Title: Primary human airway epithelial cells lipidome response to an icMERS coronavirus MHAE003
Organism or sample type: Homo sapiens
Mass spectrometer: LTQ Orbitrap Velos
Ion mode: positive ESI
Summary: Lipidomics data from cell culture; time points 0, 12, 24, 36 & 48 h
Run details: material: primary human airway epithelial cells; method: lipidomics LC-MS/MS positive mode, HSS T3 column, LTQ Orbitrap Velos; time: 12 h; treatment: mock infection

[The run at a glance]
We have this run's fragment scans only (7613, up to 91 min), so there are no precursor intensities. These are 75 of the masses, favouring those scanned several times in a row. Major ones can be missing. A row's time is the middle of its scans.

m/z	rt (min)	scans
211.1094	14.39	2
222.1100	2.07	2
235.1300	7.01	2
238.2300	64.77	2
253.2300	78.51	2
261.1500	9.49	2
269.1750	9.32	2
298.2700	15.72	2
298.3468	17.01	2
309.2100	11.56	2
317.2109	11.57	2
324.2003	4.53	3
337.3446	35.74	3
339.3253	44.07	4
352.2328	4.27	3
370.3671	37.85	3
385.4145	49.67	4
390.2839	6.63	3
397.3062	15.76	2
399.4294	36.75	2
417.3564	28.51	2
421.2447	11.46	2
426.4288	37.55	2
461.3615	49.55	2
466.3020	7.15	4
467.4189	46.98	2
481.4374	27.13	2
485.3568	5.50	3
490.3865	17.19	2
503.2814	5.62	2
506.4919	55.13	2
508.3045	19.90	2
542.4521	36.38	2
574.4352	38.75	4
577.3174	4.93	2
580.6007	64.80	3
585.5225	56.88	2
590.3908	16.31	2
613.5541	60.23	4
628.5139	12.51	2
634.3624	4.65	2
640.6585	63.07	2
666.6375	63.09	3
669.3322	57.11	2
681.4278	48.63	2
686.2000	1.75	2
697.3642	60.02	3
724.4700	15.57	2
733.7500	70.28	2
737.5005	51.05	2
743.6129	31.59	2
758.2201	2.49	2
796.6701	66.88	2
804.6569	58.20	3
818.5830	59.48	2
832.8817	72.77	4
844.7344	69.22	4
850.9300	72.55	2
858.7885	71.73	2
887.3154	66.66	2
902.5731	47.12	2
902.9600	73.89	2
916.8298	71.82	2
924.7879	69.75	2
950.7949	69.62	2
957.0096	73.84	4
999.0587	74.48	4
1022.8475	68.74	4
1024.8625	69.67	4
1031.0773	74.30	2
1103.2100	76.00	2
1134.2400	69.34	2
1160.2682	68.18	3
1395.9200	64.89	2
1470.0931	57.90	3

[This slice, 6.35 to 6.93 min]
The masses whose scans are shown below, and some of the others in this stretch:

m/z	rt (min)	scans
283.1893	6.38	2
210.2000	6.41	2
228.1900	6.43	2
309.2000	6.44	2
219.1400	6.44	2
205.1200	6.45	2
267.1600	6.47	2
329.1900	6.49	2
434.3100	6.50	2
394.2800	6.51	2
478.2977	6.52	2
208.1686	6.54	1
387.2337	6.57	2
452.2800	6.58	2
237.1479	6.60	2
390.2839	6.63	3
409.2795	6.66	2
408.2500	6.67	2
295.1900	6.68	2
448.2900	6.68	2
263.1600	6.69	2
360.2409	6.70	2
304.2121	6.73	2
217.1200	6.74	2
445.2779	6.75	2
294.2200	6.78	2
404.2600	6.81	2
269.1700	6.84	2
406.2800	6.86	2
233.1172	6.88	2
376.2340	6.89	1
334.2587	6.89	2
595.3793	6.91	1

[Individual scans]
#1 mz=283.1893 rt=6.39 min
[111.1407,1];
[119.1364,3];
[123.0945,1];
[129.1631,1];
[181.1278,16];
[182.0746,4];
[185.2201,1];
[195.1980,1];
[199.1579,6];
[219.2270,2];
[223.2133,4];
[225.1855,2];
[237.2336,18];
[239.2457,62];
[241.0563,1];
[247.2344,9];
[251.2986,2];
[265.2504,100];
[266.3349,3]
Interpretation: Best ion formula, uncertain: C16H27O4+. This scan alone may not settle the call. Some main peaks are unassigned, so the spectrum may be mixed.

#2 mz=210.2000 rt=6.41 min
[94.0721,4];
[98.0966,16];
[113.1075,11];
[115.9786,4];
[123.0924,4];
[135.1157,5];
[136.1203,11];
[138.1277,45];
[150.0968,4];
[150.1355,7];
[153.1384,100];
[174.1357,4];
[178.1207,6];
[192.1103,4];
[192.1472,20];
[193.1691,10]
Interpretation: No confident formula. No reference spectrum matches.

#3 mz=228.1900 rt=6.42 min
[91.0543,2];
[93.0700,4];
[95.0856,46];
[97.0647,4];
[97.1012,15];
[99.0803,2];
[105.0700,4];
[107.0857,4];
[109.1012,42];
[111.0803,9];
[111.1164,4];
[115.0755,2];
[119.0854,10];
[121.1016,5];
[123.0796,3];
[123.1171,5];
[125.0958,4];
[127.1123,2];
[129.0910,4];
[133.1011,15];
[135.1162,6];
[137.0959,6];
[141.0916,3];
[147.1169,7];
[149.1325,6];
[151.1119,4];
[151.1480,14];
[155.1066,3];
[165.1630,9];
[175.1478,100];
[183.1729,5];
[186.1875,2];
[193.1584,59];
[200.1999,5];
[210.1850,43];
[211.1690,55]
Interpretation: No confident formula. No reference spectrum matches.

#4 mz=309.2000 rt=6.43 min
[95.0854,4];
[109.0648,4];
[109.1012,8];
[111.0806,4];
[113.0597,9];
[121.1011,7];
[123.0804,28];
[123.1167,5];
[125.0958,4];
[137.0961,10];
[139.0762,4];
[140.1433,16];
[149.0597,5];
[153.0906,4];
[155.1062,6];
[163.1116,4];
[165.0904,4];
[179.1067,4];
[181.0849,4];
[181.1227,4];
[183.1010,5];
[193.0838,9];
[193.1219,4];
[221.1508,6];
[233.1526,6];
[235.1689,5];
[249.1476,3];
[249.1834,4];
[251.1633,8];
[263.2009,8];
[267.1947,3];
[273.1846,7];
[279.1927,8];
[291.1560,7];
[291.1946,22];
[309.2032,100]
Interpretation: Fragments with one fitting formula: 140.1433 C9H18N+, 123.1167 C9H15+, 121.1011 C9H13+, 109.1012 C8H13+, 95.0854 C7H11+. No confident formula. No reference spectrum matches.

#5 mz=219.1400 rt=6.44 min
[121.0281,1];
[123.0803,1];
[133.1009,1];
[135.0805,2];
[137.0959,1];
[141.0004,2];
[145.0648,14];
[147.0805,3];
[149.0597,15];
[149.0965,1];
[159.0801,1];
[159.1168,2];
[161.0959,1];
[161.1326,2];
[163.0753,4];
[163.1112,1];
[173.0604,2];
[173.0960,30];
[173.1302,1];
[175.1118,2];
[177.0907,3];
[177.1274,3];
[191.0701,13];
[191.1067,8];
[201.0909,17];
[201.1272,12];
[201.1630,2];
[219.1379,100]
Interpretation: C14H19O2+; most likely C14H18O2 as [M+H]+. No structure assigned. Estimated probability 0.82.
Peak formulas, by exact mass: 219.1379: C14H19O2+ (precursor); 201.1272: C14H17O+ (H2O lost); 191.1067: C12H15O2+ (C2H4 lost); 177.1274: C12H17O+ (C2H2O lost); 177.0907: C11H13O2+ (C3H6 lost); 175.1118: C12H15O+ (C2H4O lost); 173.0960: C12H13O+ (C2H6O lost); 163.0753: C10H11O2+ (C4H8 lost); 161.1326: C12H17+ (C2H2O2 lost); 161.0959: C11H13O+ (C3H6O lost); 159.1168: C12H15+ (C2H4O2 lost); 149.0597: C9H9O2+ (C5H10 lost); 147.0805: C10H11O+ (C4H8O lost); 145.0648: C10H9O+ (C4H10O lost); 135.0805: C9H11O+ (C5H8O lost)

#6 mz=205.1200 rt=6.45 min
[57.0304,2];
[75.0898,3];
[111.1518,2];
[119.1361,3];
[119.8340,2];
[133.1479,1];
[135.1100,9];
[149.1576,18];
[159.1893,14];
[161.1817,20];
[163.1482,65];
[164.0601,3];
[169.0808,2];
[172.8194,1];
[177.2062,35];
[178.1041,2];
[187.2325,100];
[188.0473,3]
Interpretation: Best ion formula, uncertain: C13H17O2+. This scan alone may not settle the call. Some main peaks are unassigned, so the spectrum may be mixed.

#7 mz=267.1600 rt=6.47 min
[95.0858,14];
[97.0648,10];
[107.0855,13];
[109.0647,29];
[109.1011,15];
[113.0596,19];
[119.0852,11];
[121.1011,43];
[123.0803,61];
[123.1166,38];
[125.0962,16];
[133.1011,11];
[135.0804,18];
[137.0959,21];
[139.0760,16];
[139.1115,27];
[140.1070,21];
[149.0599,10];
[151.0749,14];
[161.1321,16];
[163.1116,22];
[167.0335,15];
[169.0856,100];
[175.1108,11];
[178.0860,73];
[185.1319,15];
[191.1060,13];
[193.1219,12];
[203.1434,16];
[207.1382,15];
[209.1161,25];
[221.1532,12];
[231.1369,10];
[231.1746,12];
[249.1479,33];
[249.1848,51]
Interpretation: Neutral losses: C2H4O2 to 207.1382, CH2O2 + H2O to 203.1434. Fragments with one fitting formula: 161.1321 C12H17+, 133.1011 C10H13+, 123.1166 C9H15+, 121.1011 C9H13+, 119.0852 C9H11+, 109.1011 C8H13+, 107.0855 C8H11+, 95.0858 C7H11+. No confident formula. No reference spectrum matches.

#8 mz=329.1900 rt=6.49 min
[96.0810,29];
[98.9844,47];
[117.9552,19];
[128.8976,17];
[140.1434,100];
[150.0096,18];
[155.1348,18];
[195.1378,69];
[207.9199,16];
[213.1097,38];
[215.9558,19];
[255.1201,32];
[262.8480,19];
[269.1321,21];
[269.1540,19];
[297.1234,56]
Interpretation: Fragments with one fitting formula: 140.1434 C9H18N+, 96.0810 C6H10N+. No confident formula. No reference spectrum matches.

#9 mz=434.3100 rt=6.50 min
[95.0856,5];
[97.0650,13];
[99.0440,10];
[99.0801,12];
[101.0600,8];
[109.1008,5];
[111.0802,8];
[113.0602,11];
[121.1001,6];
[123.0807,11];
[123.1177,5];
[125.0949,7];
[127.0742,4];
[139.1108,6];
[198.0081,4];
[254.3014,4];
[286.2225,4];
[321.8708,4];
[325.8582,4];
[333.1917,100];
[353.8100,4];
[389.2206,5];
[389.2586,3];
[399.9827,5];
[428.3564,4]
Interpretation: Best ion formula, uncertain: C22H44NO7+. Estimated probability 0.51.
Peak formulas, by exact mass: 333.1917: C16H29O7+; 139.1108: C9H15O+; 127.0742: C7H11O2+; 125.0949: C8H13O+; 123.1177: C9H15+; 123.0807: C8H11O+; 121.1001: C9H13+; 113.0602: C6H9O2+; 111.0802: C7H11O+; 109.1008: C8H13+; 101.0600: C5H9O2+; 99.0801: C6H11O+; 99.0440: C5H7O2+; 97.0650: C6H9O+; 95.0856: C7H11+

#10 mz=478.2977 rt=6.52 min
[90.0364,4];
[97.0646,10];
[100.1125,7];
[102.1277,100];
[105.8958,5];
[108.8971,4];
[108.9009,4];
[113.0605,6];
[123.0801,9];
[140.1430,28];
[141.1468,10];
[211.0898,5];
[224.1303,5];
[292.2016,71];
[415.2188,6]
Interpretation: Fragments with one fitting formula: 140.1430 C9H18N+, 113.0605 C6H9O2+, 102.1277 C6H16N+, 100.1125 C6H14N+. Tentative formulas, best first: C27H44NO4S+ 0.47. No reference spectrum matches.

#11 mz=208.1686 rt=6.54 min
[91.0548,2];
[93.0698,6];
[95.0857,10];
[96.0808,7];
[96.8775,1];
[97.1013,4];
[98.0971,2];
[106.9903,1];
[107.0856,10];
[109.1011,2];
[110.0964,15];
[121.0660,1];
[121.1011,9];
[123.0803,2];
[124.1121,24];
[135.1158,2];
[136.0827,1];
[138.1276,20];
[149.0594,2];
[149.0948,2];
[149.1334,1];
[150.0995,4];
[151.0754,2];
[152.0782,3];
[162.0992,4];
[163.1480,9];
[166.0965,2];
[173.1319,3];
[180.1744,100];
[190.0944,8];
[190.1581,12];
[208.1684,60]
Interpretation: Ion formula C13H22NO+; adduct and structure open. Estimated probability 0.93.
Peak formulas, by exact mass: 208.1684: C13H22NO+ (precursor); 190.1581: C13H20N+ (H2O lost); 180.1744: C12H22N+ (CO lost); 163.1480: C12H19+ (CH3NO lost); 138.1276: C9H16N+ (C4H6O lost); 124.1121: C8H14N+ (C5H8O lost); 121.1011: C9H13+ (C4H9NO lost); 110.0964: C7H12N+ (C6H10O lost); 107.0856: C8H11+; 96.0808: C6H10N+; 95.0857: C7H11+; 93.0698: C7H9+

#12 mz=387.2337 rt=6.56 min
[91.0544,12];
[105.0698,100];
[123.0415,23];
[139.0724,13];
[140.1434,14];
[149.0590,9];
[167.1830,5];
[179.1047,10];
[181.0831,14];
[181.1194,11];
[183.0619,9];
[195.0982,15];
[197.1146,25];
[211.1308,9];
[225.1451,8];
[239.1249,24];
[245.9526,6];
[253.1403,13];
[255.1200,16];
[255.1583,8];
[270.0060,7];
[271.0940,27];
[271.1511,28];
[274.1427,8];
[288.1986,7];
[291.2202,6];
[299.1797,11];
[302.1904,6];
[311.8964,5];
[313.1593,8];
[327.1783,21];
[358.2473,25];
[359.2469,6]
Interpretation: Fragments with one fitting formula: 140.1434 C9H18N+, 105.0698 C8H9+, 91.0544 C7H7+. No confident formula. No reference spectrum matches.

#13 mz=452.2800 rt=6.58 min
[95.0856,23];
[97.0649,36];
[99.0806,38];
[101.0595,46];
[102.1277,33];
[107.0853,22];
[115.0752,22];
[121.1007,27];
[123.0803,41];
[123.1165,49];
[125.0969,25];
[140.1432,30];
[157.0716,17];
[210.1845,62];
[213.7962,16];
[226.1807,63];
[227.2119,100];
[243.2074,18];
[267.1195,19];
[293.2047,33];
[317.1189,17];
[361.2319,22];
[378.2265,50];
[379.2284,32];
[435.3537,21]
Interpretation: Fragments with one fitting formula: 140.1432 C9H18N+, 125.0969 C8H13O+, 123.1165 C9H15+, 121.1007 C9H13+, 107.0853 C8H11+, 102.1277 C6H16N+, 95.0856 C7H11+. No confident formula. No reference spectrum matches.

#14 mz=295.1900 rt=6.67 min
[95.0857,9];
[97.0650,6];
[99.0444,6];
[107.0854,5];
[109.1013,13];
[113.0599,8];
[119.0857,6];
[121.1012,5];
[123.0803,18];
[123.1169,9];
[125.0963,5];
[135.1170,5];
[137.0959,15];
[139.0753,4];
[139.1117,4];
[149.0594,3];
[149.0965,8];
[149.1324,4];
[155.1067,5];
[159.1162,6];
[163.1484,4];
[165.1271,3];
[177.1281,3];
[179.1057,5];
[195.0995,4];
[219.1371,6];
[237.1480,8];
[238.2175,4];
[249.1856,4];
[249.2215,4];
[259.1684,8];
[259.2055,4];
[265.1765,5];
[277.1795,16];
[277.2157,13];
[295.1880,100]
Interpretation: Ion formula C17H27O4+; adduct and structure open. Estimated probability 0.95.
Peak formulas, by exact mass: 295.1880: C17H27O4+ (precursor); 277.1795: C17H25O3+ (H2O lost); 259.1684: C17H23O2+ (2 H2O lost); 249.1856: C16H25O2+ (CH2O2 lost); 237.1480: C14H21O3+ (C3H6O lost); 219.1371: C14H19O2+ (C3H8O2 lost); 179.1057: C11H15O2+; 177.1281: C12H17O+; 165.1271: C11H17O+; 163.1484: C12H19+; 159.1162: C12H15+; 155.1067: C9H15O2+; 149.1324: C11H17+; 149.0965: C10H13O+; 149.0594: C9H9O2+; 139.1117: C9H15O+; 139.0753: C8H11O2+; 137.0959: C9H13O+; 135.1170: C10H15+; 125.0963: C8H13O+; 123.1169: C9H15+; 123.0803: C8H11O+; 121.1012: C9H13+; 119.0857: C9H11+; 113.0599: C6H9O2+; 109.1013: C8H13+; 107.0854: C8H11+; 99.0444: C5H7O2+; 97.0650: C6H9O+; 95.0857: C7H11+

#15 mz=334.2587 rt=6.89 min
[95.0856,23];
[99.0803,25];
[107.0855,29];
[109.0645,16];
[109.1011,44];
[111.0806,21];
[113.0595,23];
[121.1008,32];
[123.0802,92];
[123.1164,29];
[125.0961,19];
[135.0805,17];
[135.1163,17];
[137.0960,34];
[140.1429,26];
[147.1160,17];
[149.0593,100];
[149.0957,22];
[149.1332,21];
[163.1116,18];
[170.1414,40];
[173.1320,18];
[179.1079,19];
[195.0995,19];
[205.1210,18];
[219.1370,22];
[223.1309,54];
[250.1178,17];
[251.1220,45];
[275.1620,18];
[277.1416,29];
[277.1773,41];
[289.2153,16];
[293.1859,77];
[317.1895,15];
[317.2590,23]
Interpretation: Fragments with one fitting formula: 149.1332 C11H17+, 140.1429 C9H18N+, 123.1164 C9H15+, 121.1008 C9H13+, 109.1011 C8H13+, 107.0855 C8H11+, 95.0856 C7H11+. No confident formula. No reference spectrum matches.

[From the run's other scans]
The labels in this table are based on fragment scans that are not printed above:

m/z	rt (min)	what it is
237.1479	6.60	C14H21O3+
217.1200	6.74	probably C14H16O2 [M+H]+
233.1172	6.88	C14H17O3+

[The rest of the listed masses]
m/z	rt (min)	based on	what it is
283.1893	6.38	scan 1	tentatively C16H27O4+ (the spectrum may be mixed)
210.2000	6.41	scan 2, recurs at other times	no label (perhaps background, or a peak's tail)
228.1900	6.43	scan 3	no label
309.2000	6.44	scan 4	no label
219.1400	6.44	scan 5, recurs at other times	probably C14H18O2 [M+H]+ (perhaps background, or a peak's tail)
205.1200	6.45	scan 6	tentatively C13H17O2+ (the spectrum may be mixed)
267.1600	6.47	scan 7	no label
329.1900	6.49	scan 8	no label
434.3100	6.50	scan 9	tentatively C22H44NO7+
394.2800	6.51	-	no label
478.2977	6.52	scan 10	no label
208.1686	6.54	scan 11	C13H22NO+
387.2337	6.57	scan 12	no label
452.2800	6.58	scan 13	no label
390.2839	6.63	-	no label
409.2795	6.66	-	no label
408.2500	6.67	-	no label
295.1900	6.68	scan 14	C17H27O4+
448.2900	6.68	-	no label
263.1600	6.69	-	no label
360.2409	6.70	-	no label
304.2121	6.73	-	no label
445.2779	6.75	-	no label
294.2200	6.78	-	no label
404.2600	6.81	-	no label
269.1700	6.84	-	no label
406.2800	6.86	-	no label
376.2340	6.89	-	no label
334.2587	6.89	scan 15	no label
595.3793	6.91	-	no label